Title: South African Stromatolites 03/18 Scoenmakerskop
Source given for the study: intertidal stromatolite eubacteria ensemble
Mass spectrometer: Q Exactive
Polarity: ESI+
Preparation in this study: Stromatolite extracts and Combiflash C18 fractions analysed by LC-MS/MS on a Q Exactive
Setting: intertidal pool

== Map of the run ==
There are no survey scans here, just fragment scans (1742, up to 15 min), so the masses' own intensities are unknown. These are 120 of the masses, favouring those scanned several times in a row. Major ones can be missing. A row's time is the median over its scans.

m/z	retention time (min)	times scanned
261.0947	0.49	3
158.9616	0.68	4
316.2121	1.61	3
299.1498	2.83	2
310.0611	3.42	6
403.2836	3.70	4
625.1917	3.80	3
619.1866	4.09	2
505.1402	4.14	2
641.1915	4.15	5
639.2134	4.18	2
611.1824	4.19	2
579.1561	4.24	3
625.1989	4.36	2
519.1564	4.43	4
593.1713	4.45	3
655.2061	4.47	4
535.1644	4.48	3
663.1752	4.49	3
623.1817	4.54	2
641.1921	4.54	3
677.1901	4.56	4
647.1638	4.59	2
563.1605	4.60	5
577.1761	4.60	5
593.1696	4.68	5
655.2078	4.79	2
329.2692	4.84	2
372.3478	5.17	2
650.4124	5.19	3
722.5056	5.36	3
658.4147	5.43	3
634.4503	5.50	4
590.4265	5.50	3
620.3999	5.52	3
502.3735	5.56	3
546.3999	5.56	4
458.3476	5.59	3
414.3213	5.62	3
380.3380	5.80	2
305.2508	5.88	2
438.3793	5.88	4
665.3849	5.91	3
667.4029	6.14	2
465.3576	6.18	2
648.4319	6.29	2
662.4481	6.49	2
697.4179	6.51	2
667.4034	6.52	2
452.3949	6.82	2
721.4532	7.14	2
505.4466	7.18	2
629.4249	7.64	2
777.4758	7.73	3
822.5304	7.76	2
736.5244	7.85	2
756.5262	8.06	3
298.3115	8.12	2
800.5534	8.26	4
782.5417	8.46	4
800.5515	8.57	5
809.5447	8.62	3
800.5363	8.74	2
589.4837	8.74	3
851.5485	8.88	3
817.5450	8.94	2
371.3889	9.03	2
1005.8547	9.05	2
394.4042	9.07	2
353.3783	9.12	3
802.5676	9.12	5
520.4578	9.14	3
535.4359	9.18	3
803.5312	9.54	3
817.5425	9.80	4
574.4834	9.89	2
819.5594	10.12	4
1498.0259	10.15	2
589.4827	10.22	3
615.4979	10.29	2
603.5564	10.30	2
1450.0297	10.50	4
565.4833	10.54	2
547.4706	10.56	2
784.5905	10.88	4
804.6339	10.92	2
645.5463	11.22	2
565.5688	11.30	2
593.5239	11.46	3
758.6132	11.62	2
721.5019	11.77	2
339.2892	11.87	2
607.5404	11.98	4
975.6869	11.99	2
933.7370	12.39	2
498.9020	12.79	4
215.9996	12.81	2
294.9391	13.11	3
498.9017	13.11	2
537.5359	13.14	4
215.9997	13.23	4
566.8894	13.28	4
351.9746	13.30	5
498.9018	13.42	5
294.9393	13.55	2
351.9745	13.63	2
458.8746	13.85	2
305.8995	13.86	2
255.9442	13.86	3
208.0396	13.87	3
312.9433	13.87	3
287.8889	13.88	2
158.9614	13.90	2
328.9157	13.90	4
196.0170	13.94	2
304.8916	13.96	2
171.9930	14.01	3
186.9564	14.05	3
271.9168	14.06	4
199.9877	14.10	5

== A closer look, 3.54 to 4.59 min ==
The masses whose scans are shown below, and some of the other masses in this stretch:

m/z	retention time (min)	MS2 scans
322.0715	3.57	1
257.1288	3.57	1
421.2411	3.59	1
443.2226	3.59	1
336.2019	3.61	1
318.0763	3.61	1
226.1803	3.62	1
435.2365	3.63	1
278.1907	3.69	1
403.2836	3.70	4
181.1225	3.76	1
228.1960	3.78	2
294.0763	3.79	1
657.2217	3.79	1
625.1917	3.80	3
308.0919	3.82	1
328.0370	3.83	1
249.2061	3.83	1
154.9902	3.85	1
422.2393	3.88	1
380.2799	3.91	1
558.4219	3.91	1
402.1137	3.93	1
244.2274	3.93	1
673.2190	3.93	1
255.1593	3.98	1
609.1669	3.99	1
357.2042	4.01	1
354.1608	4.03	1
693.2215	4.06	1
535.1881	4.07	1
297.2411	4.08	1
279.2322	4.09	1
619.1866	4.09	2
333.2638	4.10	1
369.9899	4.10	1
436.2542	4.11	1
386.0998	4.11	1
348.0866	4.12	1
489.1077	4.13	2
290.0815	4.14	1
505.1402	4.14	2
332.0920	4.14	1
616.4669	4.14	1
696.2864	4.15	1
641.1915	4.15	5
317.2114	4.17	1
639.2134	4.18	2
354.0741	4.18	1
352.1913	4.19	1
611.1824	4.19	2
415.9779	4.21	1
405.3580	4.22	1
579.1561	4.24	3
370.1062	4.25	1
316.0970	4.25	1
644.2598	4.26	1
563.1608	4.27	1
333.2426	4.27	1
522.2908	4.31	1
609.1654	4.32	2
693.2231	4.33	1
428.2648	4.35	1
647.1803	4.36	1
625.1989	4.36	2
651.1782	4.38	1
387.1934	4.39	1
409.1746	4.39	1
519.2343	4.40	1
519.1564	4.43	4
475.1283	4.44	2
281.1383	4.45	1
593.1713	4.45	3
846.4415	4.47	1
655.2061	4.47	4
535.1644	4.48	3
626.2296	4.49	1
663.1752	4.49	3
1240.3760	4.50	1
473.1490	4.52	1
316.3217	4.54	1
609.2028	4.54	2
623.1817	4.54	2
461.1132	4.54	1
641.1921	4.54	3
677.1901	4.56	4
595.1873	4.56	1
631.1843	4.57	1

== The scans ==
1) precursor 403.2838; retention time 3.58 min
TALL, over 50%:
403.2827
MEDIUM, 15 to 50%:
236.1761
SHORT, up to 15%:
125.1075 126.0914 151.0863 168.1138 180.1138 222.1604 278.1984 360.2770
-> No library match. Formula: undetermined. Small ions: 126.0914 C7H12NO+, 125.1075 C7H13N2+.

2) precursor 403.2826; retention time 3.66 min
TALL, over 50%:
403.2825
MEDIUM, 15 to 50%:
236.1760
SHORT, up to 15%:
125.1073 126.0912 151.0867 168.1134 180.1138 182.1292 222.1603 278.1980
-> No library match. Formula candidates: C21H35N6O2+, score 0.12. Small ions: 168.1134 C8H14N3O+, 151.0867 C8H11N2O+, 126.0912 C7H12NO+, 125.1073 C7H13N2+.

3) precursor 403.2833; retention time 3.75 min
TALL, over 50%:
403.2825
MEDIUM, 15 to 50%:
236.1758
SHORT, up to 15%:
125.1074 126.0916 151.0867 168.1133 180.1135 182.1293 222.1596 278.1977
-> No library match. Formula: undetermined. Small ions: 168.1133 C8H14N3O+, 151.0867 C8H11N2O+, 126.0916 C7H12NO+, 125.1074 C7H13N2+.

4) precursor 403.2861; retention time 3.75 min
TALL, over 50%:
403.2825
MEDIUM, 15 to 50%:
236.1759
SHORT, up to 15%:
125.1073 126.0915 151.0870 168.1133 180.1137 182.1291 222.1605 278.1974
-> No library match. Formula: undetermined. Small ions: 168.1133 C8H14N3O+, 151.0870 C8H11N2O+, 126.0915 C7H12NO+, 125.1073 C7H13N2+.

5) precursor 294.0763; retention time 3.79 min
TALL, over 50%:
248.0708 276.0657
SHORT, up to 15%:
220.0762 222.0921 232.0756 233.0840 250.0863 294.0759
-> Ion C17H12NO4+, likely [M+H]+ of C17H11NO4; structure open. (p = 0.95).
Ranked candidates for C17H11NO4 [M+H]+:
- 0.06 2-[(3,4-dioxonaphthalen-1-yl)amino]benzoic acid, O=C1C=C(Nc2ccccc2C(=O)O)c2ccccc2C1=O
- 0.04 3-phenylquinoline-2,4-dicarboxylic acid, O=C(O)c1nc2ccccc2c(C(=O)O)c1-c1ccccc1
- 0.04 1-hydroxy-4-oxo-3-phenyliminonaphthalene-2-carboxylic acid, O=C(O)C1=C(O)c2ccccc2C(=O)C1=Nc1ccccc1
- 0.03 2-[(1,4-dioxonaphthalen-2-yl)amino]benzoic acid, O=C(O)c1ccccc1NC1=CC(=O)c2ccccc2C1=O
- 0.83 other
Fragment ions:
- 294.0759 C17H12NO4+ precursor
- 276.0657 C17H10NO3+
- 250.0863 C16H12NO2+
- 248.0708 C16H10NO2+
- 220.0762 C15H10NO+

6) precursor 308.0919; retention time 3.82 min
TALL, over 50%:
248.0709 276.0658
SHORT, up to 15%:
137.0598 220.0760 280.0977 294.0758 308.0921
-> The ion is C18H14NO4+. (p = 1.00).
Fragment ions:
- 308.0921 C18H14NO4+ precursor
- 280.0977 C17H14NO3+
- 276.0658 C17H10NO3+
- 248.0709 C16H10NO2+
- 220.0760 C15H10NO+

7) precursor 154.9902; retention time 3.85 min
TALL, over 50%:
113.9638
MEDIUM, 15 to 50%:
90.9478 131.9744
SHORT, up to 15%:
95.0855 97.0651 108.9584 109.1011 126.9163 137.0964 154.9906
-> Reads as iron adduct ion (FeC4H7N2O+). (p = 0.92)

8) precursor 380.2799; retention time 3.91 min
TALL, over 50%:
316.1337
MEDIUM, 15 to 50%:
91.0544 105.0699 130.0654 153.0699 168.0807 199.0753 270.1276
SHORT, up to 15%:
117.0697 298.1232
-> Best ion formula, uncertain: C22H38NO4+. (p = 0.63).
Fragment ions:
- 199.0753 C13H11O2+
- 168.0807 C12H10N+
- 153.0699 C12H9+
- 117.0697 C9H9+
- 105.0699 C8H9+
- 91.0544 C7H7+

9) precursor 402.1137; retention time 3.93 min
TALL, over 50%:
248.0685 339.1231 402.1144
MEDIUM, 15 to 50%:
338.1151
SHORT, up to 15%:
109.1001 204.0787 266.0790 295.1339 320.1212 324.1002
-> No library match. Formula candidates: C22H21NNaO3S+, score 0.09.

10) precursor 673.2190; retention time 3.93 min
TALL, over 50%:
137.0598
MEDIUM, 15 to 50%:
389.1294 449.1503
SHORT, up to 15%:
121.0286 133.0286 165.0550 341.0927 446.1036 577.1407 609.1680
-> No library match. Formula candidates: C39H33N2O9+, score 0.19.

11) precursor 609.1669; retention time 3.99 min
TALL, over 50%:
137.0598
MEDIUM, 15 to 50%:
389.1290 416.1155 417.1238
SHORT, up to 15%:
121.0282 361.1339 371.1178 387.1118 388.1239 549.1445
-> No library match. Formula candidates: C37H25N2O7+, score 0.10.

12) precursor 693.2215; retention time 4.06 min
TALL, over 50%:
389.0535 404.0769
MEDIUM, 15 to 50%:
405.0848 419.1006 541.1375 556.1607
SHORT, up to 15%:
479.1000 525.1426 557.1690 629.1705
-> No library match. Formula candidates: C40H34N2NaO8+, score 0.09.

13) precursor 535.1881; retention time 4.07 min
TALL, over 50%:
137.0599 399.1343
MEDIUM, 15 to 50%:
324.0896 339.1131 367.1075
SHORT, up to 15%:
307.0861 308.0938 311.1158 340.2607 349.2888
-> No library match. Formula candidates: C32H27N2O6+, score 0.09.

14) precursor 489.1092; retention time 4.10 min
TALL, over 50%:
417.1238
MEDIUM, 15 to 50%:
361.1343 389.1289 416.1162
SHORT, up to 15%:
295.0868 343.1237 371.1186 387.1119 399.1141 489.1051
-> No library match. Formula candidates: C29H17N2O6+, score 0.21; C24H22N2NaO6S+, score 0.10.

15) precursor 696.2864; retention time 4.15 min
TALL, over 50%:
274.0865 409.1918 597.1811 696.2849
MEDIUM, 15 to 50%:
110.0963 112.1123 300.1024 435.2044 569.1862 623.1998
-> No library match. Formula: undetermined. Small ions: 112.1123 C7H14N+, 110.0963 C7H12N+.

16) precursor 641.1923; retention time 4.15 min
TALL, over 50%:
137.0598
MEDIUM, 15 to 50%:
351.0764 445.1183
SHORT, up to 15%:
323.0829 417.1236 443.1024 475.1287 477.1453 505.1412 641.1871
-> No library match. Formula candidates: C25H37O19+, score 0.84; C38H29N2O8+, score 0.11. The first would be C25H36O19 as [M+H]+. Assuming C25H37O19+: fragments: 505.1412 C17H29O17+, 477.1453 C16H29O16+, 475.1287 C16H27O16+, 445.1183 C15H25O15+, 417.1236 C14H25O14+, 351.0764 C9H19O14+, 137.0598 C8H9O2+.

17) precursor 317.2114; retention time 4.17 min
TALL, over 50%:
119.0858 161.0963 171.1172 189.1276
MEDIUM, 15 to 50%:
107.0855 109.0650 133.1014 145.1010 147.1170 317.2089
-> Ion C20H29O3+, likely [M+H]+ of C20H28O3; structure open. (p = 0.80).
Fragment ions:
- 317.2089 C20H29O3+ precursor
- 189.1276 C13H17O+
- 171.1172 C13H15+
- 161.0963 C11H13O+
- 147.1170 C11H15+
- 145.1010 C11H13+
- 133.1014 C10H13+
- 119.0858 C9H11+
- 109.0650 C7H9O+
- 107.0855 C8H11+

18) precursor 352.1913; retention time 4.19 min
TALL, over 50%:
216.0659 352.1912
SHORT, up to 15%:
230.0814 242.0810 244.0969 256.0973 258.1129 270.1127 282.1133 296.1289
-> The ion is C22H26NO3+. (p = 0.99).
Fragment ions:
- 352.1912 C22H26NO3+ precursor
- 296.1289 C18H18NO3+
- 270.1127 C16H16NO3+
- 258.1129 C15H16NO3+
- 244.0969 C14H14NO3+
- 230.0814 C13H12NO3+
- 216.0659 C12H10NO3+

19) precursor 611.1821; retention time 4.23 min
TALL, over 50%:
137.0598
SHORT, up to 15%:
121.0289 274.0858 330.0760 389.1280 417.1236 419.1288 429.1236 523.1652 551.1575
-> Best ion formula, uncertain: C24H35O18+. (p = 0.51).
Fragment ions:
- 523.1652 C21H31O15+
- 429.1236 C15H25O14+
- 417.1236 C14H25O14+
- 389.1280 C13H25O13+
- 137.0598 C8H9O2+
- 121.0289 C7H5O2+

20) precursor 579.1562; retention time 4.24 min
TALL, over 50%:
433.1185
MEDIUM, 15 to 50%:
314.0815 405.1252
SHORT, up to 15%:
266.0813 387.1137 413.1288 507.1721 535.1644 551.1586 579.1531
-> Best ion formula, uncertain: C36H23N2O6+. (p = 0.73).
Fragment ions:
- 579.1531 C36H23N2O6+ precursor
- 551.1586 C35H23N2O5+
- 535.1644 C35H23N2O4+
- 507.1721 C34H23N2O3+
- 433.1185 C27H17N2O4+
- 413.1288 C28H17N2O2+
- 405.1252 C26H17N2O3+
- 387.1137 C26H15N2O2+
- 314.0815 C20H12NO3+
- 266.0813 C16H12NO3+

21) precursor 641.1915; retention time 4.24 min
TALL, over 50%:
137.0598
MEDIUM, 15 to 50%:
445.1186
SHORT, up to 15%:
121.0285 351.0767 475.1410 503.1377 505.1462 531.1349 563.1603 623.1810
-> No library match. Formula candidates: C38H29N2O8+, score 0.21. Neutral losses: H2O to 623.1810.

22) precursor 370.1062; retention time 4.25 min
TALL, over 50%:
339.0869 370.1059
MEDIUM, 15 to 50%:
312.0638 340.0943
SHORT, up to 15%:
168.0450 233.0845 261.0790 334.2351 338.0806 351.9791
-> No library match. Formula candidates: C16H21FN3O2S2+, score 0.21.

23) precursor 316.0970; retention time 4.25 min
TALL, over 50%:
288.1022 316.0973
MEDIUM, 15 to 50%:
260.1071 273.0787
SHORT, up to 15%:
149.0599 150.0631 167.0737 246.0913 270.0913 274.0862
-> Best ion formula, uncertain: C20H14NO3+. (p = 0.79).
Fragment ions:
- 316.0973 C20H14NO3+ precursor
- 288.1022 C19H14NO2+
- 274.0862 C18H12NO2+
- 273.0787 C18H11NO2+•
- 270.0913 C19H12NO+
- 260.1071 C18H14NO+
- 246.0913 C17H12NO+

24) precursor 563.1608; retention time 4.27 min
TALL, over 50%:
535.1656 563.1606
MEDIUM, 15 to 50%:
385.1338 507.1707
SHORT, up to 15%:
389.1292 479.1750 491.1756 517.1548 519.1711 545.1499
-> Best ion formula, uncertain: C36H23N2O5+. (p = 0.62).
Fragment ions:
- 563.1606 C36H23N2O5+ precursor
- 545.1499 C36H21N2O4+
- 535.1656 C35H23N2O4+
- 519.1711 C35H23N2O3+
- 517.1548 C35H21N2O3+
- 507.1707 C34H23N2O3+
- 491.1756 C34H23N2O2+
- 479.1750 C33H23N2O2+
- 389.1292 C26H17N2O2+
- 385.1338 C27H17N2O+

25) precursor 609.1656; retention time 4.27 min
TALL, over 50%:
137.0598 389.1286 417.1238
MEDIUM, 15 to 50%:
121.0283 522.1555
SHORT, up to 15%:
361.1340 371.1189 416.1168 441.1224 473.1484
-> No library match. Formula candidates: C37H25N2O7+, score 0.33.

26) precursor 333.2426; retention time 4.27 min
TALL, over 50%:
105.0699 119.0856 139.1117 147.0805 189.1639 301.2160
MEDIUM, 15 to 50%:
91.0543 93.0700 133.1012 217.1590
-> The ion is C21H33O3+. (p = 1.00).
Fragment ions:
- 301.2160 C20H29O2+
- 217.1590 C15H21O+
- 189.1639 C14H21+
- 147.0805 C10H11O+
- 139.1117 C9H15O+
- 133.1012 C10H13+
- 119.0856 C9H11+
- 105.0699 C8H9+
- 93.0700 C7H9+
- 91.0543 C7H7+

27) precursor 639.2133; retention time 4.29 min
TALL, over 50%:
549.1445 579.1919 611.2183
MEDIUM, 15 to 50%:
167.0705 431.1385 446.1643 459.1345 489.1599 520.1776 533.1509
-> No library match. Formula: undetermined. Neutral losses: CO to 611.2183, C2H4O2 to 579.1919.

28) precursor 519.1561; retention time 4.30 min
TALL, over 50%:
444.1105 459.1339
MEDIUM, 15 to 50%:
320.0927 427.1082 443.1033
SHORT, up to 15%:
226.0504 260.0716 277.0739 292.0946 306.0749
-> Best ion formula, uncertain: C31H23N2O6+. (p = 0.68).
Ranked candidates for C31H22N2O6 [M+H]+:
- 0.18 COC(=O)C(=Cc1ccc(O)cc1)c1[nH]c2ccccc2c1C1=C(C(=O)OC)c2c([nH]c3ccccc23)C1=O
- 0.82 other
Fragment ions:
- 459.1339 C29H19N2O4+
- 444.1105 C28H16N2O4+•
- 443.1033 C28H15N2O4+
- 427.1082 C28H15N2O3+
- 320.0927 C19H14NO4+
- 260.0716 C17H10NO2+
- 226.0504 C13H8NO3+

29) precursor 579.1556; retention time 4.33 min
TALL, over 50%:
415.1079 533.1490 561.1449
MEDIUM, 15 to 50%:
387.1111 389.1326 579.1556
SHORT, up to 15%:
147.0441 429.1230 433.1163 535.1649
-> Best ion formula, uncertain: C36H23N2O6+. (p = 0.65).
Fragment ions:
- 579.1556 C36H23N2O6+ precursor
- 561.1449 C36H21N2O5+
- 535.1649 C35H23N2O4+
- 533.1490 C35H21N2O4+
- 429.1230 C28H17N2O3+
- 415.1079 C27H15N2O3+
- 389.1326 C31H17+
- 147.0441 C9H7O2+

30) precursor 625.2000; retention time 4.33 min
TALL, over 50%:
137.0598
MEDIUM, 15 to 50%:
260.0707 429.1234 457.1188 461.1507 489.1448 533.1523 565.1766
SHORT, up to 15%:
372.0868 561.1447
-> Best ion formula, uncertain: C38H29N2O7+. A better scan would help confirm this. (p = 0.50).
Fragment ions:
- 565.1766 C36H25N2O5+
- 561.1447 C36H21N2O5+
- 489.1448 C30H21N2O5+
- 461.1507 C29H21N2O4+
- 457.1188 C29H17N2O4+
- 429.1234 C28H17N2O3+
- 372.0868 C22H14NO5+
- 260.0707 C17H10NO2+
- 137.0598 C8H9O2+

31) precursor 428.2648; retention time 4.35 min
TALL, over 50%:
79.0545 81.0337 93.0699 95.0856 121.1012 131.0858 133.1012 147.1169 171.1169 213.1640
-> Ion C22H38NO7+, likely [M+NH4]+ of C22H34O7; structure open. (p = 0.96).
Fragment ions:
- 213.1640 C16H21+
- 171.1169 C13H15+
- 147.1169 C11H15+
- 133.1012 C10H13+
- 131.0858 C10H11+
- 121.1012 C9H13+
- 95.0856 C7H11+
- 93.0699 C7H9+
- 81.0337 C5H5O+
- 79.0545 C6H7+

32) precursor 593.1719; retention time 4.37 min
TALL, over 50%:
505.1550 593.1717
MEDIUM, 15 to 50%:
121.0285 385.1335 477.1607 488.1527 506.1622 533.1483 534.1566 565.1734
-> Best ion formula, uncertain: C37H25N2O6+. A better scan would help confirm this. (p = 0.76).
Fragment ions:
- 593.1717 C37H25N2O6+ precursor
- 534.1566 C35H22N2O4+•
- 533.1483 C35H21N2O4+
- 505.1550 C34H21N2O3+
- 488.1527 C34H20N2O2+•
- 477.1607 C33H21N2O2+
- 385.1335 C27H17N2O+
- 121.0285 C7H5O2+

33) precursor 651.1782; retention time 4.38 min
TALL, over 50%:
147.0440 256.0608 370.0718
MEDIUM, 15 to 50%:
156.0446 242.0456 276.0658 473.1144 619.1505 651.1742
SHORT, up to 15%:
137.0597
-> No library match. Formula candidates: C27H31N4O15+, score 0.15. Neutral losses: CH4O to 619.1505.

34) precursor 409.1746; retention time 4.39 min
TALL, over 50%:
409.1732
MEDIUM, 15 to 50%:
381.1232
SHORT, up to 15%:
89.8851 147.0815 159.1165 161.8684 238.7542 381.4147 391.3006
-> Best ion formula, uncertain: C21H26N2NaO5+. This ion alone may not settle the call.

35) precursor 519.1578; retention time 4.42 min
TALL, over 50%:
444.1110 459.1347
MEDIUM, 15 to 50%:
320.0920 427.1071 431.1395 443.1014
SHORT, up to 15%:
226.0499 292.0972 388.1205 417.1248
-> Best ion formula, uncertain: C31H23N2O6+. (p = 0.68).
Ranked candidates for C31H22N2O6 [M+H]+:
- 0.18 COC(=O)C(=Cc1ccc(O)cc1)c1[nH]c2ccccc2c1C1=C(C(=O)OC)c2c([nH]c3ccccc23)C1=O
- 0.82 other
Fragment ions:
- 459.1347 C29H19N2O4+
- 444.1110 C28H16N2O4+•
- 443.1014 C28H15N2O4+
- 431.1395 C28H19N2O3+
- 427.1071 C28H15N2O3+
- 417.1248 C27H17N2O3+
- 320.0920 C19H14NO4+
- 292.0972 C18H14NO3+
- 226.0499 C13H8NO3+

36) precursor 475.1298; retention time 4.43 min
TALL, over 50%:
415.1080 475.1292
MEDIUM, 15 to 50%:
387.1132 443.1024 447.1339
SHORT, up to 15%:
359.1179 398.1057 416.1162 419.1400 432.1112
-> Best ion formula, uncertain: C29H19N2O5+. This ion alone may not settle the call. (p = 0.54).
Fragment ions:
- 475.1292 C29H19N2O5+ precursor
- 447.1339 C28H19N2O4+
- 443.1024 C28H15N2O4+
- 419.1400 C27H19N2O3+
- 415.1080 C27H15N2O3+
- 387.1132 C26H15N2O2+
- 359.1179 C25H15N2O+

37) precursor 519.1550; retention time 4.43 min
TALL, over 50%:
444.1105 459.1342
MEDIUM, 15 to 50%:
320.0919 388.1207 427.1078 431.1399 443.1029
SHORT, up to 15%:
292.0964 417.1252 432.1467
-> Best ion formula, uncertain: C31H23N2O6+. (p = 0.68).
Ranked candidates for C31H22N2O6 [M+H]+:
- 0.18 COC(=O)C(=Cc1ccc(O)cc1)c1[nH]c2ccccc2c1C1=C(C(=O)OC)c2c([nH]c3ccccc23)C1=O
- 0.82 other
Fragment ions:
- 459.1342 C29H19N2O4+
- 444.1105 C28H16N2O4+•
- 443.1029 C28H15N2O4+
- 432.1467 C28H20N2O3+•
- 431.1399 C28H19N2O3+
- 427.1078 C28H15N2O3+
- 417.1252 C27H17N2O3+
- 388.1207 C26H16N2O2+•
- 320.0919 C19H14NO4+
- 292.0964 C18H14NO3+

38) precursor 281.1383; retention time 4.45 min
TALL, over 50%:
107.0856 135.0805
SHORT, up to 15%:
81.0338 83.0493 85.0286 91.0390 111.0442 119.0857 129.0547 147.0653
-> The ion is C15H21O5+. (p = 0.99).
Ranked candidates for C15H22O6 [M+H-H2O]+:
- 0.09 Cc1ccc(C2OC(CO)C(O)C(C(O)CO)O2)cc1C
- 0.05 Cc1ccc(C2OCC(O)C(C(O)C(O)CO)O2)c(C)c1
- 0.86 other
Fragment ions:
- 147.0653 C6H11O4+
- 135.0805 C9H11O+
- 129.0547 C6H9O3+
- 119.0857 C9H11+
- 111.0442 C6H7O2+
- 107.0856 C8H11+
- 91.0390 C3H7O3+
- 85.0286 C4H5O2+
- 83.0493 C5H7O+

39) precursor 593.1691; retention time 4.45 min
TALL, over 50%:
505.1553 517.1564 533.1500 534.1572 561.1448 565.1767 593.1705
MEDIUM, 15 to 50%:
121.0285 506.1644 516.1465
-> Best ion formula, uncertain: C37H25N2O6+. A better scan would help confirm this. (p = 0.74).
Fragment ions:
- 593.1705 C37H25N2O6+ precursor
- 565.1767 C36H25N2O5+
- 561.1448 C36H21N2O5+
- 534.1572 C35H22N2O4+•
- 533.1500 C35H21N2O4+
- 517.1564 C35H21N2O3+
- 516.1465 C32H22NO6+
- 506.1644 C34H22N2O3+•
- 505.1553 C34H21N2O3+
- 121.0285 C7H5O2+

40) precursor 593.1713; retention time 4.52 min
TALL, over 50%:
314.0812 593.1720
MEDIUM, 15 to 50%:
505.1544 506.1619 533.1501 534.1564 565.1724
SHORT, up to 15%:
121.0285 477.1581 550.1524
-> Best ion formula, uncertain: C37H25N2O6+. A better scan would help confirm this. (p = 0.75).
Fragment ions:
- 593.1720 C37H25N2O6+ precursor
- 550.1524 C35H22N2O5+•
- 534.1564 C35H22N2O4+•
- 533.1501 C35H21N2O4+
- 505.1544 C34H21N2O3+
- 314.0812 C20H12NO3+
- 121.0285 C7H5O2+

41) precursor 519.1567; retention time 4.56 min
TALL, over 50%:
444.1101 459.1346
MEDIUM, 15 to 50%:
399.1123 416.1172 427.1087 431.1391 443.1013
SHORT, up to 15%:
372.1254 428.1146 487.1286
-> Tentatively COC(=O)C(=Cc1ccc(O)cc1)c1[nH]c2ccccc2c1C1=C(C(=O)OC)c2c([nH]c3ccccc23)C1=O or a related isomer (C31H22N2O6, [M+H]+). (p = 0.51). Class: Cinnamic acids and derivatives.
Ranked candidates for C31H22N2O6 [M+H]+:
- 0.35 COC(=O)C(=Cc1ccc(O)cc1)c1[nH]c2ccccc2c1C1=C(C(=O)OC)c2c([nH]c3ccccc23)C1=O
- 0.04 COC(=O)C(=Cc1ccc(O)c(OC)c1)c1[nH]c2ccccc2c1C1=C(C=O)c2c([nH]c3ccccc23)C1=O (in silico)
- 0.61 other
Fragment ions:
- 487.1286 C30H19N2O5+
- 459.1346 C29H19N2O4+
- 444.1101 C28H16N2O4+•
- 431.1391 C28H19N2O3+
- 428.1146 C25H18NO6+
- 427.1087 C28H15N2O3+
- 416.1172 C27H16N2O3+•
- 399.1123 C27H15N2O2+
- 372.1254 C26H16N2O+•

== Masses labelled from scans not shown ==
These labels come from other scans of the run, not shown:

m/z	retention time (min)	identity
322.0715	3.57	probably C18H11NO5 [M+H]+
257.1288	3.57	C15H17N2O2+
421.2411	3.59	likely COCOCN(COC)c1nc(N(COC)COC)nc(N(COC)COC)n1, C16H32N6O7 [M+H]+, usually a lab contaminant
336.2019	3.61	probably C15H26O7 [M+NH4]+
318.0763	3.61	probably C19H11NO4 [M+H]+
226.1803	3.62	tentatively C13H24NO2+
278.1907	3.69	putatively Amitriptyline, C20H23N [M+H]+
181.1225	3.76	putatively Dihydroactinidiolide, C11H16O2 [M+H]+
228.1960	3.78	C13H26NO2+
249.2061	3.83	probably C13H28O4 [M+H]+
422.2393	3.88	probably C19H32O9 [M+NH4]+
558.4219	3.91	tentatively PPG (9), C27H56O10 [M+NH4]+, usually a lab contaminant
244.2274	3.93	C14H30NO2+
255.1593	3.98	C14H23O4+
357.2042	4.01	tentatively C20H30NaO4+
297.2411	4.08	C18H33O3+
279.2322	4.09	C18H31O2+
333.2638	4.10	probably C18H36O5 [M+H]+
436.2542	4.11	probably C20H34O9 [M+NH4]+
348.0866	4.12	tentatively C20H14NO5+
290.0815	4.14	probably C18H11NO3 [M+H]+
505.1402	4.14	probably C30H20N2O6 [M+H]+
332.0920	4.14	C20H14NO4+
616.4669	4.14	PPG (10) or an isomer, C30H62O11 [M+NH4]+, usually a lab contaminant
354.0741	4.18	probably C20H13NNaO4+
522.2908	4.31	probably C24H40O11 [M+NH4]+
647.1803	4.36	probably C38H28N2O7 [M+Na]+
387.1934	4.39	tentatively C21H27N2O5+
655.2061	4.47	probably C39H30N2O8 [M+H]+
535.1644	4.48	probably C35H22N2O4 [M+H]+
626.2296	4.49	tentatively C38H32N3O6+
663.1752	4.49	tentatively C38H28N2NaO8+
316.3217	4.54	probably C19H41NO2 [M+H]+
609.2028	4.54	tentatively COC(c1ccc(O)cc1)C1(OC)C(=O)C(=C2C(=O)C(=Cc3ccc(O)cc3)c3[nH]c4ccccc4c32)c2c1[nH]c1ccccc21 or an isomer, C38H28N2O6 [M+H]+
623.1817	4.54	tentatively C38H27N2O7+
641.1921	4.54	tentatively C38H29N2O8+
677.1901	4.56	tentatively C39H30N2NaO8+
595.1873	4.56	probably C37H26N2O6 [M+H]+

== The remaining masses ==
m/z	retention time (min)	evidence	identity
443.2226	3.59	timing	probably [M+Na]+ of the molecule that gives 421.2411 (likely COCOCN(COC)c1nc(N(COC)COC)nc(N(COC)COC)n1), usually a lab contaminant
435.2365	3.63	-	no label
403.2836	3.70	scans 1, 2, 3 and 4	no label
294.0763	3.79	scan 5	probably C17H11NO4 [M+H]+
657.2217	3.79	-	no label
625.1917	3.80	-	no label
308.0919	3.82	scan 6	C18H14NO4+
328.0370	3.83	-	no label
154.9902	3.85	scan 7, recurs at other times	probably an iron adduct ion (perhaps background, or a peak's tail)
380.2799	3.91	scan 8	tentatively C22H38NO4+
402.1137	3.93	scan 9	no label
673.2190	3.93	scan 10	no label
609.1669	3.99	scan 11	no label
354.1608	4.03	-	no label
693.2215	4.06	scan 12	no label
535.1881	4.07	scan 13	no label
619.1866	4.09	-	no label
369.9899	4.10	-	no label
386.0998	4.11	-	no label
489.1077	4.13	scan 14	no label
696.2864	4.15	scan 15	no label
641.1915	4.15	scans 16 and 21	no label
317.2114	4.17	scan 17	probably C20H28O3 [M+H]+
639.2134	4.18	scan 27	no label
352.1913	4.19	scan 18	C22H26NO3+
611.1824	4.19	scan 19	tentatively C24H35O18+
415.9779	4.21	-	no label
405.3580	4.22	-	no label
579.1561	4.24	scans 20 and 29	tentatively C36H23N2O6+
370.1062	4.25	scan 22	no label
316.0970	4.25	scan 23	tentatively C20H14NO3+
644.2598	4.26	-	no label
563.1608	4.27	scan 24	tentatively C36H23N2O5+
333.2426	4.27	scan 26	C21H33O3+
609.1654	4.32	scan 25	no label
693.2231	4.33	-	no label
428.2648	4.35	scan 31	probably C22H34O7 [M+NH4]+
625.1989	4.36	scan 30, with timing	probably [M+H]+ of the molecule that gives 647.1803 (C38H28N2O7)
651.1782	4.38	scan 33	no label
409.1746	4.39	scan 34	tentatively C21H26N2NaO5+
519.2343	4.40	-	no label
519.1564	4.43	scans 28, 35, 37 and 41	tentatively COC(=O)C(=Cc1ccc(O)cc1)c1[nH]c2ccccc2c1C1=C(C(=O)OC)c2c([nH]c3ccccc23)C1=O or an isomer, C31H22N2O6 [M+H]+
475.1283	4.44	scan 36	tentatively C29H19N2O5+
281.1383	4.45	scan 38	C15H21O5+
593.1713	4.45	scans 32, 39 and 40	tentatively C37H25N2O6+
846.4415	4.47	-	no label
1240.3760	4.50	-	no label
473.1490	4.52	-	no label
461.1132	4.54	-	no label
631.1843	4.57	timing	probably [M+Na]+ of the molecule that gives 609.2028 (C38H28N2O6)

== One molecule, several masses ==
- At 3.59 min, 2 masses probably come from one molecule, likely COCOCN(COC)c1nc(N(COC)COC)nc(N(COC)COC)n1 (C16H32N6O7), usually a lab contaminant: 421.2411 [M+H]+ and 443.2226 [M+Na]+.
- At 4.36 min, 2 masses probably come from one molecule, C38H28N2O7: 647.1803 [M+Na]+ and 625.1989 [M+H]+.
- At 4.54 min, 2 masses probably come from one molecule, tentatively COC(c1ccc(O)cc1)C1(OC)C(=O)C(=C2C(=O)C(=Cc3ccc(O)cc3)c3[nH]c4ccccc4c32)c2c1[nH]c1ccccc21 or an isomer (C38H28N2O6): 609.2028 [M+H]+ and 631.1843 [M+Na]+.